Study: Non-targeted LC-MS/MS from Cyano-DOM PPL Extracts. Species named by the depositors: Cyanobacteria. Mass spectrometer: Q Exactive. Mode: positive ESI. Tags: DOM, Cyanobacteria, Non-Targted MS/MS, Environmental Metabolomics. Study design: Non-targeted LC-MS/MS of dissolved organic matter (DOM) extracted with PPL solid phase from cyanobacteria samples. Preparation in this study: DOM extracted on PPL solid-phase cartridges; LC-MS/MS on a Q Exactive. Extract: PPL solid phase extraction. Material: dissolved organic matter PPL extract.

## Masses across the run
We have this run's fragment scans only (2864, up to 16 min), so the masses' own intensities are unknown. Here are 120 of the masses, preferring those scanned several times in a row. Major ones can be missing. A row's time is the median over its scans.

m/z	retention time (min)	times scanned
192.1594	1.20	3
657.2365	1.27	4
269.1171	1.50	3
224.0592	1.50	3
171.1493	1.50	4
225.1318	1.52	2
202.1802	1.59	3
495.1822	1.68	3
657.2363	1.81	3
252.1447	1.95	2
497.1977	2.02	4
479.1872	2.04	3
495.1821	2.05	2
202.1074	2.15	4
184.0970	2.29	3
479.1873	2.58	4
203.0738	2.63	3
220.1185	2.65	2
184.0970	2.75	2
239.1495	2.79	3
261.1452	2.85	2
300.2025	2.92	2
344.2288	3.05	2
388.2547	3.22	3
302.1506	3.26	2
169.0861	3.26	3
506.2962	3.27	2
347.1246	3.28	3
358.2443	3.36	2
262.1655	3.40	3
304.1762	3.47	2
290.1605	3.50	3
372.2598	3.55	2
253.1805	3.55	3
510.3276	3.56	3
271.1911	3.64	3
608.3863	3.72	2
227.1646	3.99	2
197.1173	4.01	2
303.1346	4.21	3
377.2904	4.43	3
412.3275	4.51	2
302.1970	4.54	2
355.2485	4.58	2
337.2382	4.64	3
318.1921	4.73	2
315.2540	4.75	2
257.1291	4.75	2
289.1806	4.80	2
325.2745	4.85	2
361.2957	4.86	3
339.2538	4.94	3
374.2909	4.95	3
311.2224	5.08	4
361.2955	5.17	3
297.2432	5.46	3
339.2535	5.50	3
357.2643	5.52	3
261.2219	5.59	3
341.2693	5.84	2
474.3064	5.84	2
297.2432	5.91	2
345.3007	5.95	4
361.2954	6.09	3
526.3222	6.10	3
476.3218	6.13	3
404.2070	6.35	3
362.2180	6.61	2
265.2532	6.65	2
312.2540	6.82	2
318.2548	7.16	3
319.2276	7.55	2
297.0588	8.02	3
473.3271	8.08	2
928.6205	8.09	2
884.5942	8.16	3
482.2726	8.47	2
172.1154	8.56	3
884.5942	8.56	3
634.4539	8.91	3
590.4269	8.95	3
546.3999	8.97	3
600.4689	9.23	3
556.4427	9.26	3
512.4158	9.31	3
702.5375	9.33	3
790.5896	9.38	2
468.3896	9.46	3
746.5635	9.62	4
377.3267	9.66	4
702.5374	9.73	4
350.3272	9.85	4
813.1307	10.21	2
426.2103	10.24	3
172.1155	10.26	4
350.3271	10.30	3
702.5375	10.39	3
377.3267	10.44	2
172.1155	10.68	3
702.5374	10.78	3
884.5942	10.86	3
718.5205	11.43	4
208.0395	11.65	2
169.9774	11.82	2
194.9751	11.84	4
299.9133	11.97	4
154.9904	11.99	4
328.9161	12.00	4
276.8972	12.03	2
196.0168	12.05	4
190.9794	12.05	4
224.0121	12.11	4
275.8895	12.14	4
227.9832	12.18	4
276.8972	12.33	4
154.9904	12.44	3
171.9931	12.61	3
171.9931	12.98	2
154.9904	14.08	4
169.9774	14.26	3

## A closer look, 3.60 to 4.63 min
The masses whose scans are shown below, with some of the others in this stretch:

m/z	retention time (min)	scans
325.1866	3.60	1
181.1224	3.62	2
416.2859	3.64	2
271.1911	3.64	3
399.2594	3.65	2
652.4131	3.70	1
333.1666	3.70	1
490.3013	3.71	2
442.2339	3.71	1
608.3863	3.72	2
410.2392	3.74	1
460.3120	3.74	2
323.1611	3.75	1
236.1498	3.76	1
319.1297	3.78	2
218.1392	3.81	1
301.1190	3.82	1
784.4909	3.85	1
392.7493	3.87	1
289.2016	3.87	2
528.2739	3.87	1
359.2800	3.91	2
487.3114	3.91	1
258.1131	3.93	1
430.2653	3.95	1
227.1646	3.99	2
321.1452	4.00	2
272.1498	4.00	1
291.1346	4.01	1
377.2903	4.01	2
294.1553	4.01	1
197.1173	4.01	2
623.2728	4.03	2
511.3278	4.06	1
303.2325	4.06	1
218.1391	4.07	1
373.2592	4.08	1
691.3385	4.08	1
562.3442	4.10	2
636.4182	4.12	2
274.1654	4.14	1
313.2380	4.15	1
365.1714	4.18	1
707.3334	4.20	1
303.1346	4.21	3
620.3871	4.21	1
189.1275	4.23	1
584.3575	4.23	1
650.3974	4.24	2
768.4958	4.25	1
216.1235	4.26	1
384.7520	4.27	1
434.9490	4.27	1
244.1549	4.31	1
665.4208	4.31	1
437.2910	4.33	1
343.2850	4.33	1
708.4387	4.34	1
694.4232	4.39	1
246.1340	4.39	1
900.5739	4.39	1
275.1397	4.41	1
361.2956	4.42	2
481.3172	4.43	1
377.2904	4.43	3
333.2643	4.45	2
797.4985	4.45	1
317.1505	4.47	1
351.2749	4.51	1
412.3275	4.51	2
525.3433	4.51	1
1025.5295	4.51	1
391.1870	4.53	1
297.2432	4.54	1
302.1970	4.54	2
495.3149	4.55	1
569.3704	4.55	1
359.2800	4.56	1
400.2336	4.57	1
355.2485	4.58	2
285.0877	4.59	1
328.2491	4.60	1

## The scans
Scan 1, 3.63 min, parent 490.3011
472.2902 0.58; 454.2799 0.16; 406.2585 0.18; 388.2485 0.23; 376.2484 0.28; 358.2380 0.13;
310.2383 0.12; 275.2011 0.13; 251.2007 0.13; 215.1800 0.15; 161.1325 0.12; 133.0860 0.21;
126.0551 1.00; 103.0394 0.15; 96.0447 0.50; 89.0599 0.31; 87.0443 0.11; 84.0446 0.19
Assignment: C24H44NO9+ fits the precursor's mass; [M+H]+ of C24H43NO9. Structure not assigned.
Annotated peaks: 472.2902: C24H42NO8+ (loss of H2O); 454.2799: C24H40NO7+ (loss of 2 H2O); 406.2585: C23H36NO5+; 388.2485: C23H34NO4+; 376.2484: C22H34NO4+; 358.2380: C22H32NO3+; 310.2383: C18H32NO3+ (loss of C6H12O6); 251.2007: C16H27O2+; 215.1800: C16H23+; 161.1325: C12H17+; 133.0860: C6H13O3+; 126.0551: C6H8NO2+; 103.0394: C4H7O3+; 96.0447: C5H6NO+; 89.0599: C4H9O2+; 87.0443: C4H7O2+; 84.0446: C4H6NO+

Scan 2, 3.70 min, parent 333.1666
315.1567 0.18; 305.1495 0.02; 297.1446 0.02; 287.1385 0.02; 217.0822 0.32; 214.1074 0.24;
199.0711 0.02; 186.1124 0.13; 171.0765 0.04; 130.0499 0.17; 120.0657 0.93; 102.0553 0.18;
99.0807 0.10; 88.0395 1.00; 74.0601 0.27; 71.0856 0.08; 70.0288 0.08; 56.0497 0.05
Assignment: Ion C14H25N2O7+, likely [M+H]+ of C14H24N2O7; structure open. Estimated probability 1.00.
Structure candidates for C14H24N2O7 [M+H]+, most likely first: CCCCCC(=O)NC(CC(=O)O)C(=O)NC(C(=O)O)C(C)O (in silico), p=0.19; none of these, p=0.81
Annotated peaks: 217.0822: C8H13N2O5+ (loss of C6H12O2); 214.1074: C10H16NO4+ (loss of C4H9NO3); 186.1124: C9H16NO3+ (loss of C5H9NO4); 171.0765: C7H11N2O3+ (loss of C7H14O4); 130.0499: C5H8NO3+; 120.0657: C4H10NO3+; 102.0553: C4H8NO2+; 99.0807: C6H11O+; 88.0395: C3H6NO2+; 74.0601: C3H8NO+; 71.0856: C5H11+; 70.0288: C3H4NO+; 56.0497: C3H6N+

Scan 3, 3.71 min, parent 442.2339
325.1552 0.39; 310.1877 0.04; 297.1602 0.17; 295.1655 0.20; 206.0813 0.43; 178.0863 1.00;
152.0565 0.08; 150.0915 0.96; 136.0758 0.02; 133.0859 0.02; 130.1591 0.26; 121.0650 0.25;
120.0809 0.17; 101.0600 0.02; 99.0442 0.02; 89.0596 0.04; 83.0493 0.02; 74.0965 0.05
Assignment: Ion C24H32N3O5+, likely [M+H]+ of C24H31N3O5; structure open. Estimated probability 0.99. Likely class: Carboxylic acids and derivatives.
Annotated peaks: 325.1552: C19H21N2O3+ (loss of C5H11NO2); 297.1602: C18H21N2O2+ (loss of C6H11NO3); 295.1655: C15H23N2O4+ (loss of C9H9NO); 206.0813: C11H12NO3+; 178.0863: C10H12NO2+; 150.0915: C9H12NO+; 130.1591: C8H20N+; 121.0650: C8H9O+; 120.0809: C8H10N+; 74.0965: C4H12N+

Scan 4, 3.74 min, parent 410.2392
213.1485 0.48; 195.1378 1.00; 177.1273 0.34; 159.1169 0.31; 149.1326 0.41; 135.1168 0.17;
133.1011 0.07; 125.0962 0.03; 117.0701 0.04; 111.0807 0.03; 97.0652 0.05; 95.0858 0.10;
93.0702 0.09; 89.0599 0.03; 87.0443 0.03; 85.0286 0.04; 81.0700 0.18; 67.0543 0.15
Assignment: Ion C18H36NO9+, likely [M+NH4]+ of C18H32O9; structure open. Estimated probability 0.98.
Annotated peaks: 213.1485: C12H21O3+ (loss of C6H15NO6); 195.1378: C12H19O2+; 177.1273: C12H17O+; 159.1169: C12H15+; 149.1326: C11H17+; 135.1168: C10H15+; 133.1011: C10H13+; 97.0652: C6H9O+; 95.0858: C7H11+; 93.0702: C7H9+; 81.0700: C6H9+; 67.0543: C5H7+

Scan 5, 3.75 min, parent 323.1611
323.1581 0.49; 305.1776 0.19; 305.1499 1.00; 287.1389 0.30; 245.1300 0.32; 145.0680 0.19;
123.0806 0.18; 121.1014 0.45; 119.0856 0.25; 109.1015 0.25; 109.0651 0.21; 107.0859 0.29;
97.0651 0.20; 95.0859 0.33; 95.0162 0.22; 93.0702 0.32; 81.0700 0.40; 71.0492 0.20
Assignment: Best ion formula, uncertain: C16H23N2O5+. Estimated probability 0.82.
Annotated peaks: 323.1581: precursor; 305.1499: C16H21N2O4+ (loss of H2O); 287.1389: C16H19N2O3+ (loss of 2 H2O); 123.0806: C8H11O+; 121.1014: C9H13+; 119.0856: C9H11+; 109.1015: C8H13+; 109.0651: C7H9O+; 107.0859: C8H11+; 97.0651: C6H9O+; 95.0859: C7H11+; 93.0702: C7H9+; 81.0700: C6H9+; 71.0492: C4H7O+

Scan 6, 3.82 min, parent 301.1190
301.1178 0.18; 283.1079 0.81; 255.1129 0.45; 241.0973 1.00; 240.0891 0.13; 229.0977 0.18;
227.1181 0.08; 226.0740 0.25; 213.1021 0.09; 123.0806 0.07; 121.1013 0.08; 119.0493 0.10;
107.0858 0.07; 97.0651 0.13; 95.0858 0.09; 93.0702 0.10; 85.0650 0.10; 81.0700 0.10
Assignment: Ion formula C16H17N2O4+; adduct and structure open. Estimated probability 1.00.
Annotated peaks: 301.1178: precursor; 283.1079: C16H15N2O3+ (loss of H2O); 255.1129: C15H15N2O2+ (loss of CH2O2); 241.0973: C14H13N2O2+ (loss of C2H4O2); 240.0891: C14H12N2O2+•; 229.0977: C13H13N2O2+ (loss of C3H4O2); 227.1181: C14H15N2O+ (loss of C2H2O3); 226.0740: C13H10N2O2+•; 213.1021: C13H13N2O+ (loss of C3H4O3); 123.0806: C8H11O+ (loss of C8H6N2O3); 121.1013: C9H13+ (loss of C7H4N2O4); 119.0493: C8H7O+ (loss of C8H10N2O3); 107.0858: C8H11+ (loss of C8H6N2O4); 97.0651: C6H9O+; 95.0858: C7H11+; 93.0702: C7H9+; 85.0650: C5H9O+; 81.0700: C6H9+

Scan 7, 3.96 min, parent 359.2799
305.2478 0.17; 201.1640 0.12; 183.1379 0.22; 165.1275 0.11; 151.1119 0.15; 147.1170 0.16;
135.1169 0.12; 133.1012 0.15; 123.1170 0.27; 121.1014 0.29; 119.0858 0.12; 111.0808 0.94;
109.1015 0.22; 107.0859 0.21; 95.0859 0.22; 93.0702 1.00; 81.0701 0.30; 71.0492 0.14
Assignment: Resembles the [M+H]+ spectrum of FA 18:1;O2 (m/z 315.2530); the precursor differs by +C2H4O. Likely C20H38O5, observed as [M+H]+. Treat the relationship as a lead only.
Annotated peaks: 305.2478: C20H33O2+ (loss of 3 H2O); 183.1379: C11H19O2+ (loss of C9H20O3); 165.1275: C11H17O+; 151.1119: C10H15O+; 147.1170: C11H15+; 135.1169: C10H15+; 123.1170: C9H15+; 121.1014: C9H13+; 119.0858: C9H11+; 111.0808: C7H11O+; 109.1015: C8H13+; 107.0859: C8H11+; 95.0859: C7H11+; 93.0702: C7H9+; 81.0701: C6H9+; 71.0492: C4H7O+

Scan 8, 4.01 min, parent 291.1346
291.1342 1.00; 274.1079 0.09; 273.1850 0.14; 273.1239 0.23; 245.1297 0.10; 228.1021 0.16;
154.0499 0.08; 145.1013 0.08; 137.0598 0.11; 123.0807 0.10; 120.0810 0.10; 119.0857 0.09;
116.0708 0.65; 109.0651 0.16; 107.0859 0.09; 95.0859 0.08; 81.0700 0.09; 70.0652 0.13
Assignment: Ion formula C15H19N2O4+; adduct and structure open. Estimated probability 1.00.
Annotated peaks: 291.1342: precursor; 274.1079: C15H16NO4+ (loss of NH3); 273.1239: C15H17N2O3+ (loss of H2O); 245.1297: C14H17N2O2+ (loss of CH2O2); 228.1021: C14H14NO2+ (loss of CH5NO2); 154.0499: C7H8NO3+ (loss of C8H11NO); 145.1013: C11H13+ (loss of C4H6N2O4); 137.0598: C8H9O2+ (loss of C7H10N2O2); 123.0807: C8H11O+ (loss of C7H8N2O3); 120.0810: C8H10N+ (loss of C7H9NO4); 119.0857: C9H11+ (loss of C6H8N2O4); 116.0708: C5H10NO2+ (loss of C10H9NO2); 109.0651: C7H9O+ (loss of C8H10N2O3); 107.0859: C8H11+ (loss of C7H8N2O4); 95.0859: C7H11+ (loss of C8H8N2O4); 81.0700: C6H9+; 70.0652: C4H8N+

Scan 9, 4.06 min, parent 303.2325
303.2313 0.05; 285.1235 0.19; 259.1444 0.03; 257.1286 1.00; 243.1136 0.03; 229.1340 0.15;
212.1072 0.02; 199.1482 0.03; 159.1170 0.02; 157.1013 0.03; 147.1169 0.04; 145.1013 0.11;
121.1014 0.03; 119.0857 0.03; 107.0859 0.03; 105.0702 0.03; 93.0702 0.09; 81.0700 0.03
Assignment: Ion formula C20H31O2+; adduct and structure open. Some main peaks are unassigned, so the spectrum may be mixed.

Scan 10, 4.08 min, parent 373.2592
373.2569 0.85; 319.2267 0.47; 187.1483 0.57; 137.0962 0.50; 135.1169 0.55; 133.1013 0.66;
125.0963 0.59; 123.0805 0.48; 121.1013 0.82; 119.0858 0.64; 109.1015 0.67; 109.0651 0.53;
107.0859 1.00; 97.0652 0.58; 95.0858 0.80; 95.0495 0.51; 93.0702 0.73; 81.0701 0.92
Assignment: Ion formula C20H37O6+; adduct and structure open. Estimated probability 0.95.
Annotated peaks: 373.2569: precursor; 319.2267: C20H31O3+ (loss of 3 H2O); 187.1483: C14H19+; 137.0962: C9H13O+; 135.1169: C10H15+; 133.1013: C10H13+; 125.0963: C8H13O+; 123.0805: C8H11O+; 121.1013: C9H13+; 119.0858: C9H11+; 109.1015: C8H13+; 109.0651: C7H9O+; 107.0859: C8H11+; 97.0652: C6H9O+; 95.0858: C7H11+; 95.0495: C6H7O+; 93.0702: C7H9+; 81.0701: C6H9+

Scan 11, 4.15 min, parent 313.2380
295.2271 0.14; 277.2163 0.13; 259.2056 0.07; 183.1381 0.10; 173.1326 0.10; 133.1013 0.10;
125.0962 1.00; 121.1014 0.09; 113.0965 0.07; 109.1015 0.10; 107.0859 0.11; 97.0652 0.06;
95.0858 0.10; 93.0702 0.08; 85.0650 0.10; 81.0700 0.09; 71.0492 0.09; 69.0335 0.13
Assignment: Ion formula C18H33O4+; adduct and structure open. Estimated probability 1.00.
Annotated peaks: 295.2271: C18H31O3+ (loss of H2O); 277.2163: C18H29O2+ (loss of 2 H2O); 259.2056: C18H27O+ (loss of 3 H2O); 183.1381: C11H19O2+ (loss of C7H14O2); 133.1013: C10H13+; 125.0962: C8H13O+ (loss of C10H20O3); 121.1014: C9H13+ (loss of C9H20O4); 113.0965: C7H13O+; 109.1015: C8H13+; 107.0859: C8H11+; 97.0652: C6H9O+; 95.0858: C7H11+; 93.0702: C7H9+; 85.0650: C5H9O+; 81.0700: C6H9+; 71.0492: C4H7O+; 69.0335: C4H5O+

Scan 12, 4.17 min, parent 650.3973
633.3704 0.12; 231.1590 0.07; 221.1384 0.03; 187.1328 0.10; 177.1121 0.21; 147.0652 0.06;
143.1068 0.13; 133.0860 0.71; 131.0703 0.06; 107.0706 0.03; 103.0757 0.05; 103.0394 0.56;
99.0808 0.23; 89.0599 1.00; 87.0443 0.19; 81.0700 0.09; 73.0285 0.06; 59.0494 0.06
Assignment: Ion C28H60NO15+, likely [M+NH4]+ of C28H56O15; structure open. Estimated probability 0.96.
Annotated peaks: 633.3704: C28H57O15+ (loss of NH3); 231.1590: C12H23O4+; 187.1328: C10H19O3+; 177.1121: C8H17O4+; 147.0652: C6H11O4+; 143.1068: C8H15O2+; 133.0860: C6H13O3+; 131.0703: C6H11O3+; 103.0757: C5H11O2+; 103.0394: C4H7O3+; 99.0808: C6H11O+; 89.0599: C4H9O2+; 87.0443: C4H7O2+; 81.0700: C6H9+; 73.0285: C3H5O2+; 59.0494: C3H7O+

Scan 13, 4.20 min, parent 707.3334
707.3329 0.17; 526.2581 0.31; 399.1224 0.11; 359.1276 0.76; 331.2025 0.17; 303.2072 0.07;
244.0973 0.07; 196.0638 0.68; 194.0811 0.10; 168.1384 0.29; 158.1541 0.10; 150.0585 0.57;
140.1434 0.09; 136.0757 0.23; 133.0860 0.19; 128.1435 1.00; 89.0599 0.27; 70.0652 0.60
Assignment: Ion C34H51N4O10S+, likely [M+H]+ of C34H50N4O10S; structure open. Estimated probability 0.99.
Structure candidates for C34H50N4O10S [M+H]+, most likely first: CCCCCCCC(N)C(O)C(=O)NC(Cc1ccc(O)cc1)C(=O)N(C)C(CCS(C)(=O)=O)C(=O)NC(Cc1ccc(O)cc1)C(=O)O (in silico), p=0.21; none of these, p=0.79
Annotated peaks: 707.3329: precursor; 399.1224: C17H23N2O7S+; 331.2025: C19H27N2O3+; 303.2072: C18H27N2O2+; 196.0638: C6H14NO4S+; 194.0811: C10H12NO3+; 168.1384: C10H18NO+; 158.1541: C9H20NO+; 150.0585: C5H12NO2S+; 140.1434: C9H18N+; 136.0757: C8H10NO+; 128.1435: C8H18N+; 70.0652: C4H8N+

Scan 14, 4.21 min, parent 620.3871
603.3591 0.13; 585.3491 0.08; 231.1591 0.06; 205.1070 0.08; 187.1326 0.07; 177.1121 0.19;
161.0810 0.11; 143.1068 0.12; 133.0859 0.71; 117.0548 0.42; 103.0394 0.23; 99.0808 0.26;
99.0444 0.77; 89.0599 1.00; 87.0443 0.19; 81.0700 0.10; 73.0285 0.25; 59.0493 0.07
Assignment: Ion C27H58NO14+, likely [M+NH4]+ of C27H54O14; structure open. Estimated probability 0.96.
Annotated peaks: 603.3591: C27H55O14+ (loss of NH3); 585.3491: C27H53O13+ (loss of H2O + NH3); 231.1591: C12H23O4+; 205.1070: C9H17O5+; 187.1326: C10H19O3+; 177.1121: C8H17O4+; 161.0810: C7H13O4+; 143.1068: C8H15O2+; 133.0859: C6H13O3+; 117.0548: C5H9O3+; 103.0394: C4H7O3+; 99.0808: C6H11O+; 99.0444: C5H7O2+; 89.0599: C4H9O2+; 87.0443: C4H7O2+; 81.0700: C6H9+; 73.0285: C3H5O2+; 59.0493: C3H7O+

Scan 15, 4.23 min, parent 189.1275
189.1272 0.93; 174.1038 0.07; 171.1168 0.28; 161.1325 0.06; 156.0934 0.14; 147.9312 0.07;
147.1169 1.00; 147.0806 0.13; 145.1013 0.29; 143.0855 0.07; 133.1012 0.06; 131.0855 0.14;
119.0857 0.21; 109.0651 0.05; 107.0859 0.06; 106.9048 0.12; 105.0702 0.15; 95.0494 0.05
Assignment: Ion formula C13H17O+; adduct and structure open. Estimated probability 1.00.
Annotated peaks: 189.1272: precursor; 171.1168: C13H15+ (loss of H2O); 161.1325: C12H17+ (loss of CO); 156.0934: C12H12+•; 147.1169: C11H15+ (loss of C2H2O); 147.0806: C10H11O+ (loss of C3H6); 145.1013: C11H13+ (loss of C2H4O); 143.0855: C11H11+ (loss of C2H6O); 133.1012: C10H13+ (loss of C3H4O); 131.0855: C10H11+ (loss of C3H6O); 119.0857: C9H11+ (loss of C4H6O); 109.0651: C7H9O+ (loss of C6H8); 107.0859: C8H11+ (loss of C5H6O); 105.0702: C8H9+ (loss of C5H8O); 95.0494: C6H7O+ (loss of C7H10)

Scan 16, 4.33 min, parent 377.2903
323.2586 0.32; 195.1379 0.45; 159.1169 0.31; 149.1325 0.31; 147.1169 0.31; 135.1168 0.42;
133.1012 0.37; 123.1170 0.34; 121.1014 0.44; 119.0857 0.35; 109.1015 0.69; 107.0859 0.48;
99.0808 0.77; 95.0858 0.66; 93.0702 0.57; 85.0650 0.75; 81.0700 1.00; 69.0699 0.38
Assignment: Best ion formula, uncertain: C20H41O6+. Estimated probability 0.82.
Annotated peaks: 323.2586: C20H35O3+ (loss of 3 H2O); 195.1379: C12H19O2+; 159.1169: C12H15+; 149.1325: C11H17+; 147.1169: C11H15+; 135.1168: C10H15+; 133.1012: C10H13+; 123.1170: C9H15+; 121.1014: C9H13+; 119.0857: C9H11+; 109.1015: C8H13+; 107.0859: C8H11+; 99.0808: C6H11O+; 95.0858: C7H11+; 93.0702: C7H9+; 85.0650: C5H9O+; 81.0700: C6H9+; 69.0699: C5H9+

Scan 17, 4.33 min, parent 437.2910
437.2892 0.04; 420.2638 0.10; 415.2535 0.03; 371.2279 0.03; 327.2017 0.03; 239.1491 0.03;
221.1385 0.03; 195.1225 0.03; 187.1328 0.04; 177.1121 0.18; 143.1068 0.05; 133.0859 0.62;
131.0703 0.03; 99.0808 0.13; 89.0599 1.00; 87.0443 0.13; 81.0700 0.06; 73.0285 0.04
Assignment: Formula only (level 4): ion C25H41O6+; adduct uncertain.
Annotated peaks: 437.2892: precursor; 187.1328: C10H19O3+; 143.1068: C8H15O2+; 99.0808: C6H11O+; 87.0443: C4H7O2+; 81.0700: C6H9+; 73.0285: C3H5O2+

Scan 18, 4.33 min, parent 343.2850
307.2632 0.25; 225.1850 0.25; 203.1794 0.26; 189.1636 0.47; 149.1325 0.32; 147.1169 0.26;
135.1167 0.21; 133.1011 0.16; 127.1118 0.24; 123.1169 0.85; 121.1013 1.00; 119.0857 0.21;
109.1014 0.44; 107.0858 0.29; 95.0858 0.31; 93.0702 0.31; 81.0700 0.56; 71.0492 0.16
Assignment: Ion C20H39O4+, likely [M+H]+ of C20H38O4; structure open. Estimated probability 0.81.
Annotated peaks: 307.2632: C20H35O2+ (loss of 2 H2O); 225.1850: C14H25O2+ (loss of C6H14O2); 149.1325: C11H17+; 147.1169: C11H15+; 135.1167: C10H15+; 133.1011: C10H13+; 127.1118: C8H15O+; 123.1169: C9H15+; 121.1013: C9H13+; 119.0857: C9H11+; 109.1014: C8H13+; 107.0858: C8H11+; 95.0858: C7H11+; 93.0702: C7H9+; 81.0700: C6H9+; 71.0492: C4H7O+

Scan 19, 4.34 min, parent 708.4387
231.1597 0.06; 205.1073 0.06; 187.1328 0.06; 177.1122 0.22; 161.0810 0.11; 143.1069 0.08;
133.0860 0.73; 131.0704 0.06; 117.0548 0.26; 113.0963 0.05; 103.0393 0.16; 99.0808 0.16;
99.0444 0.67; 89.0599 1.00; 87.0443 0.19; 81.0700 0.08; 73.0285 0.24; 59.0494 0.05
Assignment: Ion C31H66NO16+, likely [M+NH4]+ of C31H62O16; structure open. Estimated probability 0.87.
Annotated peaks: 231.1597: C12H23O4+; 205.1073: C9H17O5+; 187.1328: C10H19O3+; 177.1122: C8H17O4+; 161.0810: C7H13O4+; 143.1069: C8H15O2+; 133.0860: C6H13O3+; 131.0704: C6H11O3+; 117.0548: C5H9O3+; 113.0963: C7H13O+; 103.0393: C4H7O3+; 99.0808: C6H11O+; 99.0444: C5H7O2+; 89.0599: C4H9O2+; 87.0443: C4H7O2+; 81.0700: C6H9+; 73.0285: C3H5O2+; 59.0494: C3H7O+

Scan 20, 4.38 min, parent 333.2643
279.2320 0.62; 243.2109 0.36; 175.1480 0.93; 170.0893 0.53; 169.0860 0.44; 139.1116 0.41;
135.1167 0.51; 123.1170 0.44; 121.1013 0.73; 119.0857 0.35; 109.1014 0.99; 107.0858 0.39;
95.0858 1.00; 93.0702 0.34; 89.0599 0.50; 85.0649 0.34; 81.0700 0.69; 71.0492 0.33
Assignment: Best ion formula, uncertain: C18H37O5+. This scan alone may not settle the call. Estimated probability 0.82.
Structure candidates for C18H36O5 [M+H]+, most likely first: Isophloionolic acid, O=C(O)CCCCCCCC(O)C(O)CCCCCCCCO, p=0.11; none of these, p=0.89
Annotated peaks: 279.2320: C18H31O2+ (loss of 3 H2O); 243.2109: C18H27+; 175.1480: C13H19+; 169.0860: C9H13O3+; 139.1116: C9H15O+; 135.1167: C10H15+; 123.1170: C9H15+; 121.1013: C9H13+; 119.0857: C9H11+; 109.1014: C8H13+; 107.0858: C8H11+; 95.0858: C7H11+; 93.0702: C7H9+; 85.0649: C5H9O+; 81.0700: C6H9+; 71.0492: C4H7O+

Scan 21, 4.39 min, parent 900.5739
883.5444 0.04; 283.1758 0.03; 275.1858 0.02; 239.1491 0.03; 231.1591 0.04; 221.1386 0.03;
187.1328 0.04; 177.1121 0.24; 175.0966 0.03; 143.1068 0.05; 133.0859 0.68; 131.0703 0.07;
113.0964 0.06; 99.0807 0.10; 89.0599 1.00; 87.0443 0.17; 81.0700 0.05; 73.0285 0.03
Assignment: Best ion formula, uncertain: C40H86NO20+. Estimated probability 0.51.
Annotated peaks: 177.1121: C8H17O4+; 143.1068: C8H15O2+; 133.0859: C6H13O3+; 131.0703: C6H11O3+; 113.0964: C7H13O+; 99.0807: C6H11O+; 89.0599: C4H9O2+; 87.0443: C4H7O2+; 81.0700: C6H9+

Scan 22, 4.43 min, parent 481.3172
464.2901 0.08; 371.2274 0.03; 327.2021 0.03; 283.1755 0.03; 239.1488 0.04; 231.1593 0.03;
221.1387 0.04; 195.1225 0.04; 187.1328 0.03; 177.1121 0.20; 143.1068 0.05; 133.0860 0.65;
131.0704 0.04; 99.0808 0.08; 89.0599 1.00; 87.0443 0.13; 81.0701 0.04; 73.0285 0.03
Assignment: Formula only (level 4): ion C27H45O7+; adduct uncertain.
Annotated peaks: 239.1488: C10H23O6+; 195.1225: C8H19O5+; 143.1068: C8H15O2+; 99.0808: C6H11O+; 87.0443: C4H7O2+; 81.0701: C6H9+

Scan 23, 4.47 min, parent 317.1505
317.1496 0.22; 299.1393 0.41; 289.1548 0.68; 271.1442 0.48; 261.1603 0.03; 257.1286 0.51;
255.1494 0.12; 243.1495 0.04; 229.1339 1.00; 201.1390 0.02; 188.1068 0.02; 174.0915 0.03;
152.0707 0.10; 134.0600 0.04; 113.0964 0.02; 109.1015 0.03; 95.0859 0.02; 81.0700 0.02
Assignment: Ion C17H21N2O4+, likely [M+H]+ of C17H20N2O4; structure open. Estimated probability 0.86.
Structure candidates for C17H20N2O4 [M+H]+, most likely first: CCC1=C(C)C(=O)NC1=Cc1[nH]c(C=O)c(CCC(=O)O)c1C (in silico), p=0.11; CCC1=C(C)C(=Cc2[nH]c(C=O)c(CCC(=O)O)c2C)NC1=O (in silico), p=0.05; none of these, p=0.84
Annotated peaks: 317.1496: precursor; 299.1393: C17H19N2O3+ (loss of H2O); 289.1548: C16H21N2O3+ (loss of CO); 271.1442: C16H19N2O2+ (loss of CH2O2); 257.1286: C15H17N2O2+ (loss of C2H4O2); 255.1494: C16H19N2O+ (loss of CH2O3); 243.1495: C15H19N2O+ (loss of C2H2O3); 229.1339: C14H17N2O+ (loss of C3H4O3); 152.0707: C8H10NO2+ (loss of C9H11NO2); 134.0600: C8H8NO+ (loss of C9H13NO3)

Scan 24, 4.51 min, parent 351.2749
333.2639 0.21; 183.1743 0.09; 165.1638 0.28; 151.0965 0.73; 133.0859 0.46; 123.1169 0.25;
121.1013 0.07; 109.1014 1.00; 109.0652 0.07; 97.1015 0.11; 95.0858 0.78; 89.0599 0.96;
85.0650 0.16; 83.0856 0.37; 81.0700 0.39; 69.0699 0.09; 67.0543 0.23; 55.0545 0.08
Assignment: Best ion formula, uncertain: C18H39O6+. This ion alone may not settle the call. Estimated probability 0.84.
Annotated peaks: 333.2639: C18H37O5+ (loss of H2O); 183.1743: C12H23O+; 165.1638: C12H21+; 151.0965: C6H15O4+; 133.0859: C6H13O3+; 123.1169: C9H15+; 121.1013: C9H13+; 109.1014: C8H13+; 109.0652: C7H9O+; 97.1015: C7H13+; 95.0858: C7H11+; 89.0599: C4H9O2+; 85.0650: C5H9O+; 83.0856: C6H11+; 81.0700: C6H9+; 69.0699: C5H9+; 67.0543: C5H7+; 55.0545: C4H7+

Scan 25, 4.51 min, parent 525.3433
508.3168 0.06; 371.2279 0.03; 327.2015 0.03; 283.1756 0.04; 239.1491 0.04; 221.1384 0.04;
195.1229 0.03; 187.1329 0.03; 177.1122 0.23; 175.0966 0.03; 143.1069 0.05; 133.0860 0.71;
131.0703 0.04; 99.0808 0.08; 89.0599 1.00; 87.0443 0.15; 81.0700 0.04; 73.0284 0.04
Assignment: Level 4: C29H49O8+.
Annotated peaks: 239.1491: C10H23O6+; 143.1069: C8H15O2+; 131.0703: C6H11O3+; 99.0808: C6H11O+; 87.0443: C4H7O2+; 81.0700: C6H9+

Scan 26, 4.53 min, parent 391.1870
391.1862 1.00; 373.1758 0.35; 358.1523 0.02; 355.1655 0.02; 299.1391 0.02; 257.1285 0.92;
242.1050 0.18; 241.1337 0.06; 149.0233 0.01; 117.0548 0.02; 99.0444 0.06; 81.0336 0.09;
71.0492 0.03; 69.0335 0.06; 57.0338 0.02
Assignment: Ion C20H27N2O6+, likely [M+H]+ of C20H26N2O6; structure open. Estimated probability 0.77.
Annotated peaks: 391.1862: precursor; 373.1758: C20H25N2O5+ (loss of H2O); 257.1285: C15H17N2O2+ (loss of C5H10O4); 242.1050: C14H14N2O2+•; 241.1337: C15H17N2O+ (loss of C5H10O5); 99.0444: C5H7O2+; 81.0336: C5H5O+; 69.0335: C4H5O+

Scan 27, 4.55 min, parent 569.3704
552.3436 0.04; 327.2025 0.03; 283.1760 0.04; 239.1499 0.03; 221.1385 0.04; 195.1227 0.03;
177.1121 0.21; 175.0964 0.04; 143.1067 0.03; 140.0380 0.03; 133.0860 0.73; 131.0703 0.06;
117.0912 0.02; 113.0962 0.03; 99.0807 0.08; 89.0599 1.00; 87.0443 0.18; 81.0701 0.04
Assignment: Formula candidates: C31H53O9+, score 0.60. Under C31H53O9+: fragment formulas: 283.1760 C12H27O7+, 175.0964 C8H15O4+, 131.0703 C6H11O3+, 99.0807 C6H11O+, 87.0443 C4H7O2+.

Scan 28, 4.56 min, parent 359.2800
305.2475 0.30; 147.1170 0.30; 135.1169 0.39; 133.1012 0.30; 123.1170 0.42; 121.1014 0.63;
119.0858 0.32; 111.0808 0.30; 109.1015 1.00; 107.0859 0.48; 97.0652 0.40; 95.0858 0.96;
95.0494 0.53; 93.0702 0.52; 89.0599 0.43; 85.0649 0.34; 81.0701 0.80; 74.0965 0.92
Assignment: Ion formula C20H39O5+; adduct and structure open. Estimated probability 1.00.
Annotated peaks: 305.2475: C20H33O2+ (loss of 3 H2O); 147.1170: C11H15+; 135.1169: C10H15+; 133.1012: C10H13+; 123.1170: C9H15+; 121.1014: C9H13+; 119.0858: C9H11+; 111.0808: C7H11O+; 109.1015: C8H13+; 107.0859: C8H11+; 97.0652: C6H9O+; 95.0858: C7H11+; 95.0494: C6H7O+; 93.0702: C7H9+; 85.0649: C5H9O+; 81.0701: C6H9+

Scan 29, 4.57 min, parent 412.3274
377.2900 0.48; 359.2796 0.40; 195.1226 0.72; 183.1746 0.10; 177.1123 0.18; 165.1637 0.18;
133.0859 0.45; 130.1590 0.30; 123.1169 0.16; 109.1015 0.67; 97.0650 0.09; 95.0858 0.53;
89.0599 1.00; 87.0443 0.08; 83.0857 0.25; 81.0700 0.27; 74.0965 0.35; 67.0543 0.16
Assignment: Ion formula C20H46NO7+; adduct and structure open. Estimated probability 0.99.
Annotated peaks: 377.2900: C20H41O6+ (loss of H2O + NH3); 359.2796: C20H39O5+ (loss of 2 H2O + NH3); 195.1226: C8H19O5+; 183.1746: C12H23O+; 177.1123: C8H17O4+; 165.1637: C12H21+; 133.0859: C6H13O3+; 123.1169: C9H15+; 109.1015: C8H13+; 97.0650: C6H9O+; 95.0858: C7H11+; 89.0599: C4H9O2+; 87.0443: C4H7O2+; 83.0857: C6H11+; 81.0700: C6H9+; 67.0543: C5H7+

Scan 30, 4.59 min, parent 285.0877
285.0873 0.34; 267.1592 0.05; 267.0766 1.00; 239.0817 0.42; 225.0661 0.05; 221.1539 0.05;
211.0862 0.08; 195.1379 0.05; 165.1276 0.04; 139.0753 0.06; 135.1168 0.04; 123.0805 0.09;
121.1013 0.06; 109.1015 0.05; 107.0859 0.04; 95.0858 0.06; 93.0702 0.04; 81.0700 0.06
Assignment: Ion C15H13N2O4+, likely [M+H]+ of C15H12N2O4; structure open. Estimated probability 0.78.
Annotated peaks: 285.0873: precursor; 267.0766: C15H11N2O3+ (loss of H2O); 239.0817: C14H11N2O2+ (loss of CH2O2); 225.0661: C13H9N2O2+ (loss of C2H4O2); 211.0862: C13H11N2O+ (loss of C2H2O3); 93.0702: C7H9+ (loss of C8H4N2O4)

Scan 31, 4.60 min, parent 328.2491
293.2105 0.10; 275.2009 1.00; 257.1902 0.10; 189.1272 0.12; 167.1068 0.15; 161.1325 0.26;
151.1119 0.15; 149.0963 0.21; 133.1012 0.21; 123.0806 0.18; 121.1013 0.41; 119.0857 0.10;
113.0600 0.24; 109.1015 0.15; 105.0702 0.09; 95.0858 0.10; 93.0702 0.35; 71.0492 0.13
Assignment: Best ion formula, uncertain: C18H34NO4+. Estimated probability 0.82.
Annotated peaks: 293.2105: C18H29O3+ (loss of H2O + NH3); 275.2009: C18H27O2+ (loss of 2 H2O + NH3); 257.1902: C18H25O+; 167.1068: C10H15O2+ (loss of C8H19NO2); 161.1325: C12H17+; 151.1119: C10H15O+ (loss of C8H19NO3); 149.0963: C10H13O+; 133.1012: C10H13+; 123.0806: C8H11O+; 121.1013: C9H13+; 119.0857: C9H11+; 113.0600: C6H9O2+; 109.1015: C8H13+; 105.0702: C8H9+; 95.0858: C7H11+; 93.0702: C7H9+; 71.0492: C4H7O+

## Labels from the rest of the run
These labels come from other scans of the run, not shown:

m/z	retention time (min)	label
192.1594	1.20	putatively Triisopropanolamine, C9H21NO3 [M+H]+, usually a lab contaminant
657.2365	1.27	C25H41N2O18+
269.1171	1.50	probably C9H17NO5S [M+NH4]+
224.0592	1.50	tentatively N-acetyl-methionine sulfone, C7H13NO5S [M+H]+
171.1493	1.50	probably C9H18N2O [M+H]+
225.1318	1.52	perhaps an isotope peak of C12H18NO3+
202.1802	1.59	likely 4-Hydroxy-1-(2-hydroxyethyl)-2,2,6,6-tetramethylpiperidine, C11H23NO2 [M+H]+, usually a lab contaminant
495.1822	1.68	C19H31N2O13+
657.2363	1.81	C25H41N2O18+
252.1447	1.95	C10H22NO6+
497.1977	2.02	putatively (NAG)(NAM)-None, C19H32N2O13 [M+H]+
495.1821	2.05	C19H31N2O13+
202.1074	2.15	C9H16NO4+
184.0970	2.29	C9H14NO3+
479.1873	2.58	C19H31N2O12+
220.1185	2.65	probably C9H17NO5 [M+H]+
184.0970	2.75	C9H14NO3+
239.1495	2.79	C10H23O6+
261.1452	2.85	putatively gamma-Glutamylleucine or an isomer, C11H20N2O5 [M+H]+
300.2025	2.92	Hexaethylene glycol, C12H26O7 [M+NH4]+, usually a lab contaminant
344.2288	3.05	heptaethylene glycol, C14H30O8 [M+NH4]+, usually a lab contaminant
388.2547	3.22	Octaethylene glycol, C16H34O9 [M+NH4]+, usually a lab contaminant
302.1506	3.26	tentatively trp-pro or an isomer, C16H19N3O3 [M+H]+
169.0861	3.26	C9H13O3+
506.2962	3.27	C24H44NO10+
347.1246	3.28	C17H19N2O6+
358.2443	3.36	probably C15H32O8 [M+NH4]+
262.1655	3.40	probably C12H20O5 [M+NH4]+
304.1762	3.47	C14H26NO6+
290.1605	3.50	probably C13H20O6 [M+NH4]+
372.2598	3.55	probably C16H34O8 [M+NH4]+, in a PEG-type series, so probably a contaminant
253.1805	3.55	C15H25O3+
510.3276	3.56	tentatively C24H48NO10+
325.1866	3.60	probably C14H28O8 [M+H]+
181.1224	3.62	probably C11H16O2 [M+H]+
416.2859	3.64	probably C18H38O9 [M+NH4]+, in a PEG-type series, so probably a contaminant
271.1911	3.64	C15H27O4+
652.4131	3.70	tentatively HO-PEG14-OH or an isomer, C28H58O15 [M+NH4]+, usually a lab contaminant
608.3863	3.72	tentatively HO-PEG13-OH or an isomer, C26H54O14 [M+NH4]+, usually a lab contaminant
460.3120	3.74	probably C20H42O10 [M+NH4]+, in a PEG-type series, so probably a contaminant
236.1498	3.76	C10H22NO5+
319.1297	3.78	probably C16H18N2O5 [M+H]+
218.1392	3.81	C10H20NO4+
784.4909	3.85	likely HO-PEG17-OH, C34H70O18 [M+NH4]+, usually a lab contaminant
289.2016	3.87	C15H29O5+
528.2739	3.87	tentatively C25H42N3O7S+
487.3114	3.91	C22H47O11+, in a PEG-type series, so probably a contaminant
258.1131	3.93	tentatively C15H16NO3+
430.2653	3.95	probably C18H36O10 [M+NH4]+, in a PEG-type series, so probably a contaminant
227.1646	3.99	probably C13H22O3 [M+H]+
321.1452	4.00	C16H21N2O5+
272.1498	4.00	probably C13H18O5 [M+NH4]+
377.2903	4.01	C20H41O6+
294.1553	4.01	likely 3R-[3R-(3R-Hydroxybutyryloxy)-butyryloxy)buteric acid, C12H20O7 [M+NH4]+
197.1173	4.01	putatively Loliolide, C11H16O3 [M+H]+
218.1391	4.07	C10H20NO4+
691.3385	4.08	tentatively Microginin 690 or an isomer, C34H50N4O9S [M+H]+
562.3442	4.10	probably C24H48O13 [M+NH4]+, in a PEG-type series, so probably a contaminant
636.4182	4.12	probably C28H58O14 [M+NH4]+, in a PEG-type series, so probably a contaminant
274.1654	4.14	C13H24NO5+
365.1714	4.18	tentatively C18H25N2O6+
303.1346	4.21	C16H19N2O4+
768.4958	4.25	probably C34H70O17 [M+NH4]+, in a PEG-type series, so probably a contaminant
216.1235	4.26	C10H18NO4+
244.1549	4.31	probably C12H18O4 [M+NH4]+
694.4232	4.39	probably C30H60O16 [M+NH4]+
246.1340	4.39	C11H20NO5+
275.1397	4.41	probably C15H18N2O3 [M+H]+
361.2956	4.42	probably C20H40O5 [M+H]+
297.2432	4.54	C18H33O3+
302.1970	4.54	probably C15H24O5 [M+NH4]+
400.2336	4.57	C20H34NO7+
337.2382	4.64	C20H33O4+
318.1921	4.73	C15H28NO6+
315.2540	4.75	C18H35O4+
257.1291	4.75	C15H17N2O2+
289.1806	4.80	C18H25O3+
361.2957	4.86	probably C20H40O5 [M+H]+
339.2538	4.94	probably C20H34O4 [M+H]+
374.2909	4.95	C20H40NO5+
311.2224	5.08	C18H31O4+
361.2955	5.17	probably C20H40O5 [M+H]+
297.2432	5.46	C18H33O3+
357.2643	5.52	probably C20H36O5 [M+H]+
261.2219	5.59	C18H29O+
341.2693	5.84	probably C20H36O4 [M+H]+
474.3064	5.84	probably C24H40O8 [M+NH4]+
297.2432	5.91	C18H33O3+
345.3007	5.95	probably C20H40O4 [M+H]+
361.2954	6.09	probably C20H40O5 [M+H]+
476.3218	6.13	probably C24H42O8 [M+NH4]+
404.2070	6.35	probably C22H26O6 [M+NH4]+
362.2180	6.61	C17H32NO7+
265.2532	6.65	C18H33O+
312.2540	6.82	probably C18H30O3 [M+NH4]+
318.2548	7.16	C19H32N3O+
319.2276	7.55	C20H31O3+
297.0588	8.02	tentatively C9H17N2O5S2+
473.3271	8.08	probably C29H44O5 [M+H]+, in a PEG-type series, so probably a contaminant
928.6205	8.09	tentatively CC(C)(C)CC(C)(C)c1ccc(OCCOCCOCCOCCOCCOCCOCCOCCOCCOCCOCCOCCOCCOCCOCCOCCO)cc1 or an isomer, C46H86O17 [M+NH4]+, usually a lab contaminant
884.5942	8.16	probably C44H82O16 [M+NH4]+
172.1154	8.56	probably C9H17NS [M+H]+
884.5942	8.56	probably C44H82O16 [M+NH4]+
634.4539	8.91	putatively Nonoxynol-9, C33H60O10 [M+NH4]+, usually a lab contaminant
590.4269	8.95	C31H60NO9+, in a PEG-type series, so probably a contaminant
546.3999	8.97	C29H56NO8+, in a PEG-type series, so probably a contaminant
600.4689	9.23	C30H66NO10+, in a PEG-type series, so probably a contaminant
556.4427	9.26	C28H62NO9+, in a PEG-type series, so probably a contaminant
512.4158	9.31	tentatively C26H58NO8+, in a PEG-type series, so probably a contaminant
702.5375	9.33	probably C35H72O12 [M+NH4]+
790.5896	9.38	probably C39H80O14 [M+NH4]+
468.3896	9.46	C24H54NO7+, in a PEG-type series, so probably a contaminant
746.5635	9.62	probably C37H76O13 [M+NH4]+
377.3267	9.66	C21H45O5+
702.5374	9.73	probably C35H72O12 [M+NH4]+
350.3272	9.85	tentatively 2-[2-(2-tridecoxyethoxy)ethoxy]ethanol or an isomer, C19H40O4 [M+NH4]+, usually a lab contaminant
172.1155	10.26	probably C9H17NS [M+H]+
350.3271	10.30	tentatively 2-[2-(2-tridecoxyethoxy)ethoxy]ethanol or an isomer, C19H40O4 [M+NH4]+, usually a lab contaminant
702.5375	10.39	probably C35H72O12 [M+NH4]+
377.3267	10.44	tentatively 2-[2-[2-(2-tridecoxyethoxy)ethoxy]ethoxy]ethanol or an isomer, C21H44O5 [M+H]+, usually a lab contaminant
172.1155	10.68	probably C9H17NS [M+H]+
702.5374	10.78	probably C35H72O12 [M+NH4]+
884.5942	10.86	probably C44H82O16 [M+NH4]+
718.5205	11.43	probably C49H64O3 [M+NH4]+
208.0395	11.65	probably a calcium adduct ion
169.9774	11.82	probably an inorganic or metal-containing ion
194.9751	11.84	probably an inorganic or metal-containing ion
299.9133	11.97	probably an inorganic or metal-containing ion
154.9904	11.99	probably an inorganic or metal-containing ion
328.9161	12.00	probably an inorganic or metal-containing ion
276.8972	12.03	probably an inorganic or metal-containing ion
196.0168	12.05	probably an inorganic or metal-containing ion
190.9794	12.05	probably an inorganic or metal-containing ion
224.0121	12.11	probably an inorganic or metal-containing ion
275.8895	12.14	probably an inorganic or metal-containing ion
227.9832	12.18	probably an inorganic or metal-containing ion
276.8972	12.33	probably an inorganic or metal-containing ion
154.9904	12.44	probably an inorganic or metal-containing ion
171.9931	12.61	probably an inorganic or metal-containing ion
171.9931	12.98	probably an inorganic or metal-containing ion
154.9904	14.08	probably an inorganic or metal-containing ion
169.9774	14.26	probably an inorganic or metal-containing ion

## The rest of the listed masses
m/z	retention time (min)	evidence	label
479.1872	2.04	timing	probably [M+H-H2O]+ of the molecule that gives 497.1977 (putatively (NAG)(NAM)-None)
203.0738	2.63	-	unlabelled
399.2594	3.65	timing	probably [M+H]+ of the molecule that gives 416.2859 (C18H38O9), in a PEG-type series, so probably a contaminant
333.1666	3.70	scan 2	probably C14H24N2O7 [M+H]+
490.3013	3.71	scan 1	probably C24H43NO9 [M+H]+
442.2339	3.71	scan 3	probably C24H31N3O5 [M+H]+
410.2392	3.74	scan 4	probably C18H32O9 [M+NH4]+
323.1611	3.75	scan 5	tentatively C16H23N2O5+
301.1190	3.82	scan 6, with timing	probably [M+H-H2O]+ of the molecule that gives 319.1297 (C16H18N2O5)
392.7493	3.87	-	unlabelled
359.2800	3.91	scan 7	probably C20H38O5 [M+H]+
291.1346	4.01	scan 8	C15H19N2O4+
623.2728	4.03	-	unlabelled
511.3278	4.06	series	probably a PEG-type polymer or detergent, one of a series with steps of C2H4O
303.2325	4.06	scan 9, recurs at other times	probably C20H31O2+ (the spectrum may be mixed) (perhaps background, or a peak's tail)
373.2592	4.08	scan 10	C20H37O6+
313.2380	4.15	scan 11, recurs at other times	C18H33O4+ (perhaps background, or a peak's tail)
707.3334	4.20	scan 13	probably C34H50N4O10S [M+H]+
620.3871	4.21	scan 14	probably C27H54O14 [M+NH4]+
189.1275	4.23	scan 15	C13H17O+
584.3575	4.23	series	probably a PEG-type polymer or detergent, one of a series with steps of C2H4O
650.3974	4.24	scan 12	probably C28H56O15 [M+NH4]+
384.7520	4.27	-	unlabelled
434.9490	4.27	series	probably a PEG-type polymer or detergent, one of a series with steps of C2H4O
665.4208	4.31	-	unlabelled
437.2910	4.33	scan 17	C25H41O6+, in a PEG-type series, so probably a contaminant
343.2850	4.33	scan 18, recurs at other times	probably C20H38O4 [M+H]+ (perhaps background, or a peak's tail)
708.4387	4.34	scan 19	probably C31H62O16 [M+NH4]+
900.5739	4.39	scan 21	tentatively C40H86NO20+, in a PEG-type series, so probably a contaminant
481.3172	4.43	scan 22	C27H45O7+, in a PEG-type series, so probably a contaminant
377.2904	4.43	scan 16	tentatively C20H41O6+
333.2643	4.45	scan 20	tentatively C18H37O5+
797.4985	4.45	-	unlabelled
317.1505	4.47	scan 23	probably C17H20N2O4 [M+H]+
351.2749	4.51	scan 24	tentatively C18H39O6+
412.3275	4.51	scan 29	C20H46NO7+
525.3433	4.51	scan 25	C29H49O8+, in a PEG-type series, so probably a contaminant
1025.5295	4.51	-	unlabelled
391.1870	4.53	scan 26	probably C20H26N2O6 [M+H]+
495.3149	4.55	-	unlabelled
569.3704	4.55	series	probably a PEG-type polymer or detergent, one of a series with steps of C2H4O
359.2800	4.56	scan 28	C20H39O5+
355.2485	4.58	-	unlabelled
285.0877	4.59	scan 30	probably C15H12N2O4 [M+H]+
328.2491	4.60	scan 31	tentatively C18H34NO4+
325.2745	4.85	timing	probably [M+H-2H2O]+ of the molecule that gives 361.2957 (C20H40O5)
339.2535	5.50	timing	probably [M+H-H2O]+ of the molecule that gives 357.2643 (C20H36O5)
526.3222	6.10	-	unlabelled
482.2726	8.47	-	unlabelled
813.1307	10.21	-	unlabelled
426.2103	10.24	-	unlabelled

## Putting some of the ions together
- At 2.02 min, 2 masses probably come from one molecule, putatively (NAG)(NAM)-None (C19H32N2O13): 497.1977 [M+H]+ and 479.1872 [M+H-H2O]+.
- At 3.64 min, 2 masses probably come from one molecule, C18H38O9, in a PEG-type series, so probably a contaminant: 416.2859 [M+NH4]+ and 399.2594 [M+H]+.
- At 3.78 min, 2 masses probably come from one molecule, C16H18N2O5: 319.1297 [M+H]+ and 301.1190 [M+H-H2O]+.
- At 4.86 min, 2 masses probably come from one molecule, C20H40O5: 361.2957 [M+H]+ and 325.2745 [M+H-2H2O]+.
- At 5.52 min, 2 masses probably come from one molecule, C20H36O5: 357.2643 [M+H]+ and 339.2535 [M+H-H2O]+.